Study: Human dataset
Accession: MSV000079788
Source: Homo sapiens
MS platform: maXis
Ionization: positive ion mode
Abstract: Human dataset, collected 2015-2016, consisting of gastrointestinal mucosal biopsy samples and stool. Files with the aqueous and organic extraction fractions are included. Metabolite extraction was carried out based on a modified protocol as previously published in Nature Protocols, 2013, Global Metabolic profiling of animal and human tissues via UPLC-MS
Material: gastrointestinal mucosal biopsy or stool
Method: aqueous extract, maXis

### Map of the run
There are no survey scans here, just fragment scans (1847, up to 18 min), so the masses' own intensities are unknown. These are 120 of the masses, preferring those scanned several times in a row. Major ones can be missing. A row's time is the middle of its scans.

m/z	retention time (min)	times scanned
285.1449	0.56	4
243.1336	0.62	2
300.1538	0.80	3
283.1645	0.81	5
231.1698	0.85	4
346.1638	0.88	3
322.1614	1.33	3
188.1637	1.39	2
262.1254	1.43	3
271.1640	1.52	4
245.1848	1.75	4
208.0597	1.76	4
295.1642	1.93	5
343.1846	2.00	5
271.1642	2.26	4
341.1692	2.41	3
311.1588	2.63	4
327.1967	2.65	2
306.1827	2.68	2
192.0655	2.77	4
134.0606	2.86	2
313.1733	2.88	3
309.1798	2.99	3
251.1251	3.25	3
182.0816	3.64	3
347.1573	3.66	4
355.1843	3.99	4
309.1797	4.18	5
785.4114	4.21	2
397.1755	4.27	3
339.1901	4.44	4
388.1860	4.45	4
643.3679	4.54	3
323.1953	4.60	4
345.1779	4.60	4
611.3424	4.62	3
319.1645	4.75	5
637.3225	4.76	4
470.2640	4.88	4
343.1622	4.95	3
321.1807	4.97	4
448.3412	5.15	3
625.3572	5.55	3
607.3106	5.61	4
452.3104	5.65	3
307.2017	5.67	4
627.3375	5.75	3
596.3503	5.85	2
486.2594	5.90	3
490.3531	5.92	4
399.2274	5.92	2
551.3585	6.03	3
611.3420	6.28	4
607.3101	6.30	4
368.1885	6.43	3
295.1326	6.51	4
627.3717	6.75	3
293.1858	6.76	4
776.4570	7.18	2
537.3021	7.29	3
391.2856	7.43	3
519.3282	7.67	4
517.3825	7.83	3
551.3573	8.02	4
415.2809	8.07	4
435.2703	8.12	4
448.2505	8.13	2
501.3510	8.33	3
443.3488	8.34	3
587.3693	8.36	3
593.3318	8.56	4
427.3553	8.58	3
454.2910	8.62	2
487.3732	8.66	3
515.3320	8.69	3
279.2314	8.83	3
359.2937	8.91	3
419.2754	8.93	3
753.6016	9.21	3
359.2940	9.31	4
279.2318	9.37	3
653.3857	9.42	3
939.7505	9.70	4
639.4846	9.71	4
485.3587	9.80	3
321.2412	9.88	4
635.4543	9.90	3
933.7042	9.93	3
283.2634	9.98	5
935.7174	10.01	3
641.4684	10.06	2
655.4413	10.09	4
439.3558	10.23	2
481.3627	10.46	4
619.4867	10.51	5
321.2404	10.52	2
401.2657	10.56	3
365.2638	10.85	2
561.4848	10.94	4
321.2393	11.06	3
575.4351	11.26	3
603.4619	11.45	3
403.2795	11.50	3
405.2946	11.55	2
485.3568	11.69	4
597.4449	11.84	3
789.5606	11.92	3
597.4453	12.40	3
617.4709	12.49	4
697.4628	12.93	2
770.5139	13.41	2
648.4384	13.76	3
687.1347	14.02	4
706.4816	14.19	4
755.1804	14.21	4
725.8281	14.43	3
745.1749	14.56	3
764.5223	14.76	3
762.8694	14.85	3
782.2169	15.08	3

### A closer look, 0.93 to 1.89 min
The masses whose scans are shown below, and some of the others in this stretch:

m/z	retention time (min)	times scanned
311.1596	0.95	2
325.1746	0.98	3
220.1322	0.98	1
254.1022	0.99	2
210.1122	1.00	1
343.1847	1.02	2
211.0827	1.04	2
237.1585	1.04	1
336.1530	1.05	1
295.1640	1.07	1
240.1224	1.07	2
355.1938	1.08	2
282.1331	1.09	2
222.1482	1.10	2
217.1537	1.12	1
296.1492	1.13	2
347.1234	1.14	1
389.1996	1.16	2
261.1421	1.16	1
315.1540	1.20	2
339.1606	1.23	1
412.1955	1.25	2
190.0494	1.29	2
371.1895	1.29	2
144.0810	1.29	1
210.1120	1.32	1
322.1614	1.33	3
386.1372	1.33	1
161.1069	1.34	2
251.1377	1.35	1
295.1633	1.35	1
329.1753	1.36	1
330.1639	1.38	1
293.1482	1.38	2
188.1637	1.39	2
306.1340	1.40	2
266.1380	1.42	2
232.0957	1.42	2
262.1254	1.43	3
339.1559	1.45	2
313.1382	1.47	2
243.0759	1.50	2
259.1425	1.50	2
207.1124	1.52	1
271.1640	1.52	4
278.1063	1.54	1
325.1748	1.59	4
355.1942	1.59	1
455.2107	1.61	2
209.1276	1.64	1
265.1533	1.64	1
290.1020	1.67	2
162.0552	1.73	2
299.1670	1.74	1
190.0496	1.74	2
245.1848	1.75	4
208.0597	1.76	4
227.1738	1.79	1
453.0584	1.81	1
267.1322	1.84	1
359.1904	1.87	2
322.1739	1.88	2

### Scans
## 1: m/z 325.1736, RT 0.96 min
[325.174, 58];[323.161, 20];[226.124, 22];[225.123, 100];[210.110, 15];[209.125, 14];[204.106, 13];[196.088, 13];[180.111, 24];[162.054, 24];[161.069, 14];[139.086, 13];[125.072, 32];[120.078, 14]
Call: Ion formula probably C16H25N2O5+. The call may need more than this one scan. Estimated probability 0.65.
Assigned peaks: 125.072 C6H9N2O+; 139.086 C7H11N2O+ loss of C9H14O4; 162.054 C9H8NO2+ loss of C7H17NO3; 196.088 C14H12O+•; 225.123 C11H17N2O3+ loss of C5H8O2; 325.174 C16H25N2O5+ precursor

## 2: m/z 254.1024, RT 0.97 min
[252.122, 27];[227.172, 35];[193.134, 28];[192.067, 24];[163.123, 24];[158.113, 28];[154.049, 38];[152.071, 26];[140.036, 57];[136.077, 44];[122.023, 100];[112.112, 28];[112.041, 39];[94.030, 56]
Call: Ion C12H16NO5+, likely [M+H]+ of C12H15NO5; structure open.

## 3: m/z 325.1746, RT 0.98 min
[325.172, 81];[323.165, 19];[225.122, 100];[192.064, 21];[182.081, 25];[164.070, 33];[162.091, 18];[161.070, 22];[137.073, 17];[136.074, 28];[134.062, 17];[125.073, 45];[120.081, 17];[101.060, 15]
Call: Small ions: 120.081 C8H10N+, 101.060 C5H9O2+. Formula: undetermined. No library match.

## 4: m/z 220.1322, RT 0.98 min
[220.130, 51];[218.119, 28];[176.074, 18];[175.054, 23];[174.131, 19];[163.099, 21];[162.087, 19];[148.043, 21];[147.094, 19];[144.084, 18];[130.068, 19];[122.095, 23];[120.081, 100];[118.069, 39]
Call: Small ions: 120.081 C8H10N+. Formula: undetermined. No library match.

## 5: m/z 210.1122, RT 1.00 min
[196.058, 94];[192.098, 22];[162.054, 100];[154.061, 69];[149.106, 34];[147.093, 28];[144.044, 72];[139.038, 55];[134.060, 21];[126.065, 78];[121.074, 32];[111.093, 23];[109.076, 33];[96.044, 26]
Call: Ion C11H16NO3+, likely [M+H]+ of C11H15NO3; structure open.

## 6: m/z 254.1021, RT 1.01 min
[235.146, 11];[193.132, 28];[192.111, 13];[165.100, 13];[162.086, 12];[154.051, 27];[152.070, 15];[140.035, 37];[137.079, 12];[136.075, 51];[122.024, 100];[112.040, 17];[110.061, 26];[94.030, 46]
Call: Ion C12H16NO5+, likely [M+H]+ of C12H15NO5; structure open. Estimated probability 0.83.
Assigned peaks: 112.040 C5H6NO2+ loss of C7H10O3; 122.024 C6H4NO2+ loss of C6H12O3; 136.075 C8H10NO+ loss of C4H6O4; 140.035 C6H6NO3+ loss of C6H10O2; 152.070 C8H10NO2+ loss of C4H6O3; 154.051 C7H8NO3+ loss of C5H8O2

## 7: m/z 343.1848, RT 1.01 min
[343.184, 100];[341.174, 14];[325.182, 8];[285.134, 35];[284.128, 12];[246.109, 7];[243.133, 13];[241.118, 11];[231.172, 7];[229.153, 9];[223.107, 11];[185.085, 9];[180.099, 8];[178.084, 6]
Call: Formula: undetermined. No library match.

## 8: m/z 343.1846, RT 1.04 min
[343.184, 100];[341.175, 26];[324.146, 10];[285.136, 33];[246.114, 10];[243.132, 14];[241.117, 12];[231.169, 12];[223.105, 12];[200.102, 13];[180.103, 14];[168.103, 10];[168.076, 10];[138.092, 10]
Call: Formula: undetermined. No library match.

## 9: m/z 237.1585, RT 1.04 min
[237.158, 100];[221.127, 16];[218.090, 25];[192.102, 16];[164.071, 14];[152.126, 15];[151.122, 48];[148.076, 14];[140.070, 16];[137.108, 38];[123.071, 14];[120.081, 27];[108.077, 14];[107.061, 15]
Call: Ion formula probably C13H21N2O2+. This ion alone may not settle the call.

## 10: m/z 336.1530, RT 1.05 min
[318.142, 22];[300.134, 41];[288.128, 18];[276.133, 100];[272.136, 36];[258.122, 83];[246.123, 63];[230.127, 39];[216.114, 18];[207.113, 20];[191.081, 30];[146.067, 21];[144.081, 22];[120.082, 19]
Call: Ion C16H22N3O5+, likely [M+H]+ of C16H21N3O5; structure open. A better scan would help confirm this. Estimated probability 0.76.
Assigned peaks: 144.081 C10H10N+ loss of C6H12N2O5; 191.081 C10H11N2O2+ loss of C6H11NO3; 207.113 C11H15N2O2+ loss of C5H7NO3; 216.114 C12H14N3O+ loss of C4H8O4; 230.127 C13H16N3O+ loss of C3H6O4; 246.123 C13H16N3O2+ loss of C3H6O3; 258.122 C14H16N3O2+ loss of C2H6O3; 272.136 C12H20N2O5+•; 276.133 C14H18N3O3+ loss of C2H4O2; 300.134 C16H18N3O3+ loss of 2 H2O

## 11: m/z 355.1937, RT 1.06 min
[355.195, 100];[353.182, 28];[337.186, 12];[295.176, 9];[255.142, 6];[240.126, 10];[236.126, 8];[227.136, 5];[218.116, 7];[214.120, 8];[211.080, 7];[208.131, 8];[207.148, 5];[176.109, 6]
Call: Mass differences fit H2O to 337.186, C2H4O2 to 295.176. Formula: undetermined. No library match.

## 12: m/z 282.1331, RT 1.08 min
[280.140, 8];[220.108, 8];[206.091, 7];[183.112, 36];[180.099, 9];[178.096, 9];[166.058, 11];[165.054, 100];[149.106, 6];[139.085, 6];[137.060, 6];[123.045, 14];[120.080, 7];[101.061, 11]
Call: Ion formula probably C14H20NO5+. Estimated probability 0.83.
Assigned peaks: 120.080 C8H10N+ loss of C6H10O5; 123.045 C7H7O2+ loss of C7H13NO3; 137.060 C8H9O2+ loss of C6H11NO3; 165.054 C9H9O3+ loss of C5H11NO2

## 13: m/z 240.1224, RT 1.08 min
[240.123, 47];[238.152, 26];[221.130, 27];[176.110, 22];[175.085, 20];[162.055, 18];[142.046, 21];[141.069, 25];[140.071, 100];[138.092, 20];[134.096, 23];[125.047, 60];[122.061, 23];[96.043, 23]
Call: Ion C12H18NO4+, likely [M+H]+ of C12H17NO4; structure open. Estimated probability 0.72.
Assigned peaks: 122.061 C7H8NO+ loss of C5H10O3; 125.047 C6H7NO2+•; 134.096 C9H12N+ loss of C3H6O4; 138.092 C8H12NO+ loss of C4H6O3; 140.071 C7H10NO2+ loss of C5H8O2; 141.069 C11H9+; 162.055 C9H8NO2+; 240.123 C12H18NO4+ precursor

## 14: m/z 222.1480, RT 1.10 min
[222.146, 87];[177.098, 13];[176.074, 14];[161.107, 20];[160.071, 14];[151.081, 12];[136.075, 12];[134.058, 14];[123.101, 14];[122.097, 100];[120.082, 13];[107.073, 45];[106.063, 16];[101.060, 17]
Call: Small ions: 122.097 C8H12N+, 120.082 C8H10N+. Ranked ion formulas (unconfirmed): C13H20NO2+, score 0.34. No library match.

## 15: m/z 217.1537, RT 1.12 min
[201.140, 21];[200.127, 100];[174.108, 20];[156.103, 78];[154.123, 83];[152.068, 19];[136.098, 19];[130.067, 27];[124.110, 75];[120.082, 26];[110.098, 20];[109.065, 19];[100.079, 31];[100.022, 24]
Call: Ion C10H21N2O3+, likely [M+H]+ of C10H20N2O3; structure open. Much of the strong signal is not assigned to this ion.

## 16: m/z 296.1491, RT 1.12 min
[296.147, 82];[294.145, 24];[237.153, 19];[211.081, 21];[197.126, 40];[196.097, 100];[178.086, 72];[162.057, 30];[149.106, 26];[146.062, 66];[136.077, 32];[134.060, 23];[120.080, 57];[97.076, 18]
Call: Ion C15H22NO5+, likely [M+H]+ of C15H21NO5; structure open.

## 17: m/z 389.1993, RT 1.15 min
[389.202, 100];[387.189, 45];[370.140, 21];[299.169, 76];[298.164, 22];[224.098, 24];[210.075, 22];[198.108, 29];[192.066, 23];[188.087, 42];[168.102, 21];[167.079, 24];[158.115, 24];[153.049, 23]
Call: Formula: undetermined. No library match.

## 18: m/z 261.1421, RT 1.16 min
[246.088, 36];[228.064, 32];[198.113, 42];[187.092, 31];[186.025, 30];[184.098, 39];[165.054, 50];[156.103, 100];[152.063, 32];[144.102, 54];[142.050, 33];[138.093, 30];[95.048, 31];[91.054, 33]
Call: Formula: undetermined. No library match.

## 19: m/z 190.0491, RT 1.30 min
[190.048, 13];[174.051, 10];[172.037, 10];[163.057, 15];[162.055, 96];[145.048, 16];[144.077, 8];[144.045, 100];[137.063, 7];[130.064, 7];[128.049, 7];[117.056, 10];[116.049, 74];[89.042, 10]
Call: Composition C10H8NO3+; not identified further. A better scan would help confirm this. Estimated probability 0.98.
Chance of each structure for C10H7NO3 [M+H]+: Kynurenic acid, O=C(O)c1cc(=O)c2ccccc2[nH]1 0.32; O=Cc1ccnc2c(O)c(O)ccc12 (in silico) 0.03; something else 0.65
Assigned peaks: 116.049 C8H6N+ loss of C2H2O3; 128.049 C9H6N+ loss of CH2O3; 144.045 C9H6NO+ loss of CH2O2; 162.055 C9H8NO2+ loss of CO

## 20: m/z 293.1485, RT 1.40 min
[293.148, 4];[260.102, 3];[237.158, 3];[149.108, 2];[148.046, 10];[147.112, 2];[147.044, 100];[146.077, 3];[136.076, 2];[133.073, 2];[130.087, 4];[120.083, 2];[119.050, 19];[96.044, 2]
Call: Ion C15H21N2O4+, likely [M+H]+ of C15H20N2O4; structure open. Estimated probability 0.96. Likely class: Cinnamic acids and derivatives.
Chance of each structure for C15H20N2O4 [M+H]+: NC(CCCCNC(=O)C=Cc1ccc(O)cc1)C(=O)O (in silico) 0.14; something else 0.86
Assigned peaks: 119.050 C8H7O+ loss of C7H14N2O3; 147.044 C9H7O2+ loss of C6H14N2O2; 293.148 C15H21N2O4+ precursor

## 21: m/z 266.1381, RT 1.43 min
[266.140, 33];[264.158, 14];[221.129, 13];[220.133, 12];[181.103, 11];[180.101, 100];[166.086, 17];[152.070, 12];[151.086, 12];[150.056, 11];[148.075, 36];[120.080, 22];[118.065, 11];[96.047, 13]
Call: Composition C14H20NO4+; not identified further. Estimated probability 0.98.
Assigned peaks: 118.065 C8H8N+ loss of C6H12O4; 120.080 C8H10N+ loss of C6H10O4; 148.075 C9H10NO+ loss of C5H10O3; 150.056 C8H8NO2+ loss of C6H12O2; 152.070 C8H10NO2+ loss of C6H10O2; 166.086 C9H12NO2+ loss of C5H8O2; 180.101 C10H14NO2+ loss of C4H6O2; 220.133 C13H18NO2+ loss of CH2O2; 266.140 C14H20NO4+ precursor

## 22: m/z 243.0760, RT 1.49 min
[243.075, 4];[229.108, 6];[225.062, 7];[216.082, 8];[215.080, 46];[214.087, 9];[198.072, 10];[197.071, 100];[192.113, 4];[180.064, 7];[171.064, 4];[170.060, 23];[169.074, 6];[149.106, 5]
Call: Ion C13H11N2O3+, likely [M+H]+ of C13H10N2O3; structure open. Estimated probability 0.96.
Chance of each structure for C13H10N2O3 [M+H]+: Cc1nc(C(=O)O)cc2c1[nH]c1ccc(O)cc12 (in silico) 0.08; 5-(6-hydroxy-1H-indol-3-yl)-1H-pyrrole-2-carboxylic acid, O=C(O)c1ccc(-c2c[nH]c3cc(O)ccc23)[nH]1 0.04; Cc1nc(C(=O)O)cc2c1[nH]c1cc(O)ccc12 (in silico) 0.03; 5-(4-hydroxy-1H-indol-3-yl)-1H-pyrrole-2-carboxylic acid, O=C(O)c1ccc(-c2c[nH]c3cccc(O)c23)[nH]1 0.03; something else 0.82
Assigned peaks: 170.060 C11H8NO+ loss of C2H3NO2; 197.071 C12H9N2O+ loss of CH2O2; 215.080 C12H11N2O2+ loss of CO; 243.075 C13H11N2O3+ precursor

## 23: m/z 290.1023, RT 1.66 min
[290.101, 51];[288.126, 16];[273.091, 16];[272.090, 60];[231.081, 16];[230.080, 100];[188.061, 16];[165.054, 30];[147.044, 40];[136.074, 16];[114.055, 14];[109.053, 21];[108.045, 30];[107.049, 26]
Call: Ion C15H16NO5+, likely [M+H]+ of C15H15NO5; structure open. Estimated probability 0.74.
Assigned peaks: 107.049 C7H7O+ loss of C8H9NO4; 108.045 C6H6NO+ loss of C9H10O4; 109.053 C6H7NO+•; 114.055 C5H8NO2+ loss of C10H8O3; 147.044 C9H7O2+ loss of C6H9NO3; 165.054 C9H9O3+ loss of C6H7NO2; 230.080 C13H12NO3+ loss of C2H4O2; 272.090 C15H14NO4+ loss of H2O; 290.101 C15H16NO5+ precursor

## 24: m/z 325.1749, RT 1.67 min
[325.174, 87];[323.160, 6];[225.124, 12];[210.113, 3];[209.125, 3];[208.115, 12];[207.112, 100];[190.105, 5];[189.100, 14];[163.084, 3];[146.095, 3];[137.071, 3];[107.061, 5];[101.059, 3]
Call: Ion formula probably C16H25N2O5+. A better scan would help confirm this. Estimated probability 0.83.
Assigned peaks: 107.061 C6H7N2+; 207.112 C11H15N2O2+ loss of C5H10O3; 225.124 C11H17N2O3+ loss of C5H8O2; 325.174 C16H25N2O5+ precursor

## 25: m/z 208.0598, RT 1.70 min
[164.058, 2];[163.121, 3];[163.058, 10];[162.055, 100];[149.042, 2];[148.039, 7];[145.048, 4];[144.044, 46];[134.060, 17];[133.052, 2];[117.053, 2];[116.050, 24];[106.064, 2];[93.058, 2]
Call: Ion C10H10NO4+, likely [M+H]+ of C10H9NO4; structure open. Estimated probability 1.00. Likely class: Indoles and derivatives.
Chance of each structure for C10H9NO4 [M+H]+: 2-(7-hydroxy-2-oxo-1,3-dihydroindol-3-yl)acetic acid, O=C(O)CC1C(=O)Nc2c(O)cccc21 0.14; 2-(6-hydroxy-2-oxo-1,3-dihydroindol-3-yl)acetic acid, O=C(O)CC1C(=O)Nc2cc(O)ccc21 0.05; 2-(5-hydroxy-2-oxo-1,3-dihydroindol-3-yl)acetic acid, O=C(O)CC1C(=O)Nc2ccc(O)cc21 (in silico) 0.03; something else 0.78
Assigned peaks: 116.050 C8H6N+ loss of C2H4O4; 134.060 C8H8NO+ loss of C2H2O3; 144.044 C9H6NO+ loss of CH2O2 + H2O; 148.039 C8H6NO2+ loss of C2H4O2; 162.055 C9H8NO2+ loss of CH2O2

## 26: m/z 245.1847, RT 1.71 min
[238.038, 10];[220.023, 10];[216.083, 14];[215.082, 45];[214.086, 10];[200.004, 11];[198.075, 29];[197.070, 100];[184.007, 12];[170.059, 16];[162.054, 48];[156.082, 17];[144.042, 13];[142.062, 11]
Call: Formula: undetermined. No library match.

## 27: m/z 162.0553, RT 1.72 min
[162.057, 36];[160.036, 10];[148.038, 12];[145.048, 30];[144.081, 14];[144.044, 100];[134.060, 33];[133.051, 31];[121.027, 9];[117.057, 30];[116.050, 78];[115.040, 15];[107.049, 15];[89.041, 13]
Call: Composition C9H8NO2+; not identified further. May be an in-source fragment. Estimated probability 1.00.
Assigned peaks: 107.049 C7H7O+ loss of C2HNO; 116.050 C8H6N+ loss of CH2O2; 117.057 C8H7N+•; 133.051 C8H7NO+•; 134.060 C8H8NO+ loss of CO; 144.044 C9H6NO+ loss of H2O; 148.038 C8H6NO2+ loss of CH2; 162.057 C9H8NO2+ precursor

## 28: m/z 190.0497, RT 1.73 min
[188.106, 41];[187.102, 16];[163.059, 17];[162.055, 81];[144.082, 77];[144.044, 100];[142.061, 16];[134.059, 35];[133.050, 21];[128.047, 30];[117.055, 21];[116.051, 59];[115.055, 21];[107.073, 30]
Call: Ion C10H8NO3+, likely [M+H]+ of C10H7NO3; structure open. Much of the strong signal is not assigned to this ion.

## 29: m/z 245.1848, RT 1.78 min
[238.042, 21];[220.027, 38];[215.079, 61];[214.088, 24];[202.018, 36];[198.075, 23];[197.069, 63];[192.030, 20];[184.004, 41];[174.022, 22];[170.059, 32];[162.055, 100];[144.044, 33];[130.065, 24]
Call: Formula: undetermined. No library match.

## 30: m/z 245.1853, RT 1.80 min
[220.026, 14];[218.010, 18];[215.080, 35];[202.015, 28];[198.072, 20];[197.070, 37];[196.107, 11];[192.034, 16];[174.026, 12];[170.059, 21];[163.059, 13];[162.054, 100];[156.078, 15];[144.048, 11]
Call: Formula: undetermined. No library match.

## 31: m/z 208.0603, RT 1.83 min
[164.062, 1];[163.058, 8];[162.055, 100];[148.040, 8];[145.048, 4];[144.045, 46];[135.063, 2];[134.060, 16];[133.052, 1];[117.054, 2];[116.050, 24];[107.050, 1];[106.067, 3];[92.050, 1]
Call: Ion C10H10NO4+, likely [M+H]+ of C10H9NO4; structure open. Estimated probability 1.00. Likely class: Indoles and derivatives.
Chance of each structure for C10H9NO4 [M+H]+: 2-(7-hydroxy-2-oxo-1,3-dihydroindol-3-yl)acetic acid, O=C(O)CC1C(=O)Nc2c(O)cccc21 0.14; 2-(6-hydroxy-2-oxo-1,3-dihydroindol-3-yl)acetic acid, O=C(O)CC1C(=O)Nc2cc(O)ccc21 0.05; 2-(5-hydroxy-2-oxo-1,3-dihydroindol-3-yl)acetic acid, O=C(O)CC1C(=O)Nc2ccc(O)cc21 (in silico) 0.03; something else 0.78
Assigned peaks: 116.050 C8H6N+ loss of C2H4O4; 134.060 C8H8NO+ loss of C2H2O3; 144.045 C9H6NO+ loss of CH2O2 + H2O; 148.040 C8H6NO2+ loss of C2H4O2; 162.055 C9H8NO2+ loss of CH2O2

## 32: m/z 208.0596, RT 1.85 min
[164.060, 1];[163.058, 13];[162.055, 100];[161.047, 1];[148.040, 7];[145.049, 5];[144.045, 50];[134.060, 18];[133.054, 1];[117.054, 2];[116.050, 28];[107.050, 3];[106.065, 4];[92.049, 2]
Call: Ion C10H10NO4+, likely [M+H]+ of C10H9NO4; structure open. Estimated probability 1.00. Likely class: Indoles and derivatives.
Chance of each structure for C10H9NO4 [M+H]+: 2-(7-hydroxy-2-oxo-1,3-dihydroindol-3-yl)acetic acid, O=C(O)CC1C(=O)Nc2c(O)cccc21 0.14; 2-(6-hydroxy-2-oxo-1,3-dihydroindol-3-yl)acetic acid, O=C(O)CC1C(=O)Nc2cc(O)ccc21 0.05; 2-(5-hydroxy-2-oxo-1,3-dihydroindol-3-yl)acetic acid, O=C(O)CC1C(=O)Nc2ccc(O)cc21 (in silico) 0.03; something else 0.78
Assigned peaks: 116.050 C8H6N+ loss of C2H4O4; 134.060 C8H8NO+ loss of C2H2O3; 144.045 C9H6NO+ loss of CH2O2 + H2O; 148.040 C8H6NO2+ loss of C2H4O2; 162.055 C9H8NO2+ loss of CH2O2

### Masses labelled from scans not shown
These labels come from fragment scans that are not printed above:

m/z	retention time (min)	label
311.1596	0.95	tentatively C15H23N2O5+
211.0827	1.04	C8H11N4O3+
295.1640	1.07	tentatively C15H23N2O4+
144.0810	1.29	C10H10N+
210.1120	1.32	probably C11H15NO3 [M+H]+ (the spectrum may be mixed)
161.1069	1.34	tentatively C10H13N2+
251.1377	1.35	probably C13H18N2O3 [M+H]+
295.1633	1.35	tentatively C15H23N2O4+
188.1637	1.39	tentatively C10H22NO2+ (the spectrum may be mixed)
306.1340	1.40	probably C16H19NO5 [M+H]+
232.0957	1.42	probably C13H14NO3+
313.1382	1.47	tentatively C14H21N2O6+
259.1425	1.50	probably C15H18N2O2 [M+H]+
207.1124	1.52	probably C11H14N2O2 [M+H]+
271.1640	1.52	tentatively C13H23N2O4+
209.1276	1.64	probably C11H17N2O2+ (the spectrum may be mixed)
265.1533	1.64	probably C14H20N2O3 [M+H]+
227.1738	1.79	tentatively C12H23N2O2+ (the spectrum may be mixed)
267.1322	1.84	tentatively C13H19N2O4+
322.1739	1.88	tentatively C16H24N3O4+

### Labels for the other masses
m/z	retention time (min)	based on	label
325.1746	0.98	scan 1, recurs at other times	tentatively C16H25N2O5+ (perhaps background, or a peak's tail)
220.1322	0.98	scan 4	unlabelled
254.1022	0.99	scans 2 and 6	probably C12H15NO5 [M+H]+
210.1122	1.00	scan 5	probably C11H15NO3 [M+H]+
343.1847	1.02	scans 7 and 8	unlabelled
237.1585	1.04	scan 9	tentatively C13H21N2O2+
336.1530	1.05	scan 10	probably C16H21N3O5 [M+H]+
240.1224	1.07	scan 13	probably C12H17NO4 [M+H]+
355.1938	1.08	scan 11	unlabelled
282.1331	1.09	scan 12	tentatively C14H20NO5+
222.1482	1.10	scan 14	unlabelled
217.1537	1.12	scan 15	probably C10H20N2O3 [M+H]+ (the spectrum may be mixed)
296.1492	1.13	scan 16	probably C15H21NO5 [M+H]+
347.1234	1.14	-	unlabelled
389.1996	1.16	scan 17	unlabelled
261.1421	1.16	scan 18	unlabelled
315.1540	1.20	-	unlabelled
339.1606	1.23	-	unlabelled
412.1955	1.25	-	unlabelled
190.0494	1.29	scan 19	probably C10H8NO3+
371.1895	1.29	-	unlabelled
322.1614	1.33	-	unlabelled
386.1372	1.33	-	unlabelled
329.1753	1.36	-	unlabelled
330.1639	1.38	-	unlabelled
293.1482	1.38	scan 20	probably C15H20N2O4 [M+H]+
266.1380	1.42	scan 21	C14H20NO4+
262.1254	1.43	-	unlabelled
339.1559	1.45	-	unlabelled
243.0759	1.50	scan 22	probably C13H10N2O3 [M+H]+
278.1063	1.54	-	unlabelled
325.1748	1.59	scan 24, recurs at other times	tentatively C16H25N2O5+ (perhaps background, or a peak's tail)
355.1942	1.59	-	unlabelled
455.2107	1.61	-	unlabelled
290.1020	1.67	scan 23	probably C15H15NO5 [M+H]+
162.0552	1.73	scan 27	C9H8NO2+
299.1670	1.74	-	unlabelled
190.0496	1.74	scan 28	probably C10H7NO3 [M+H]+ (the spectrum may be mixed)
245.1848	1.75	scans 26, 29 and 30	unlabelled
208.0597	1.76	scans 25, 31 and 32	probably C10H9NO4 [M+H]+
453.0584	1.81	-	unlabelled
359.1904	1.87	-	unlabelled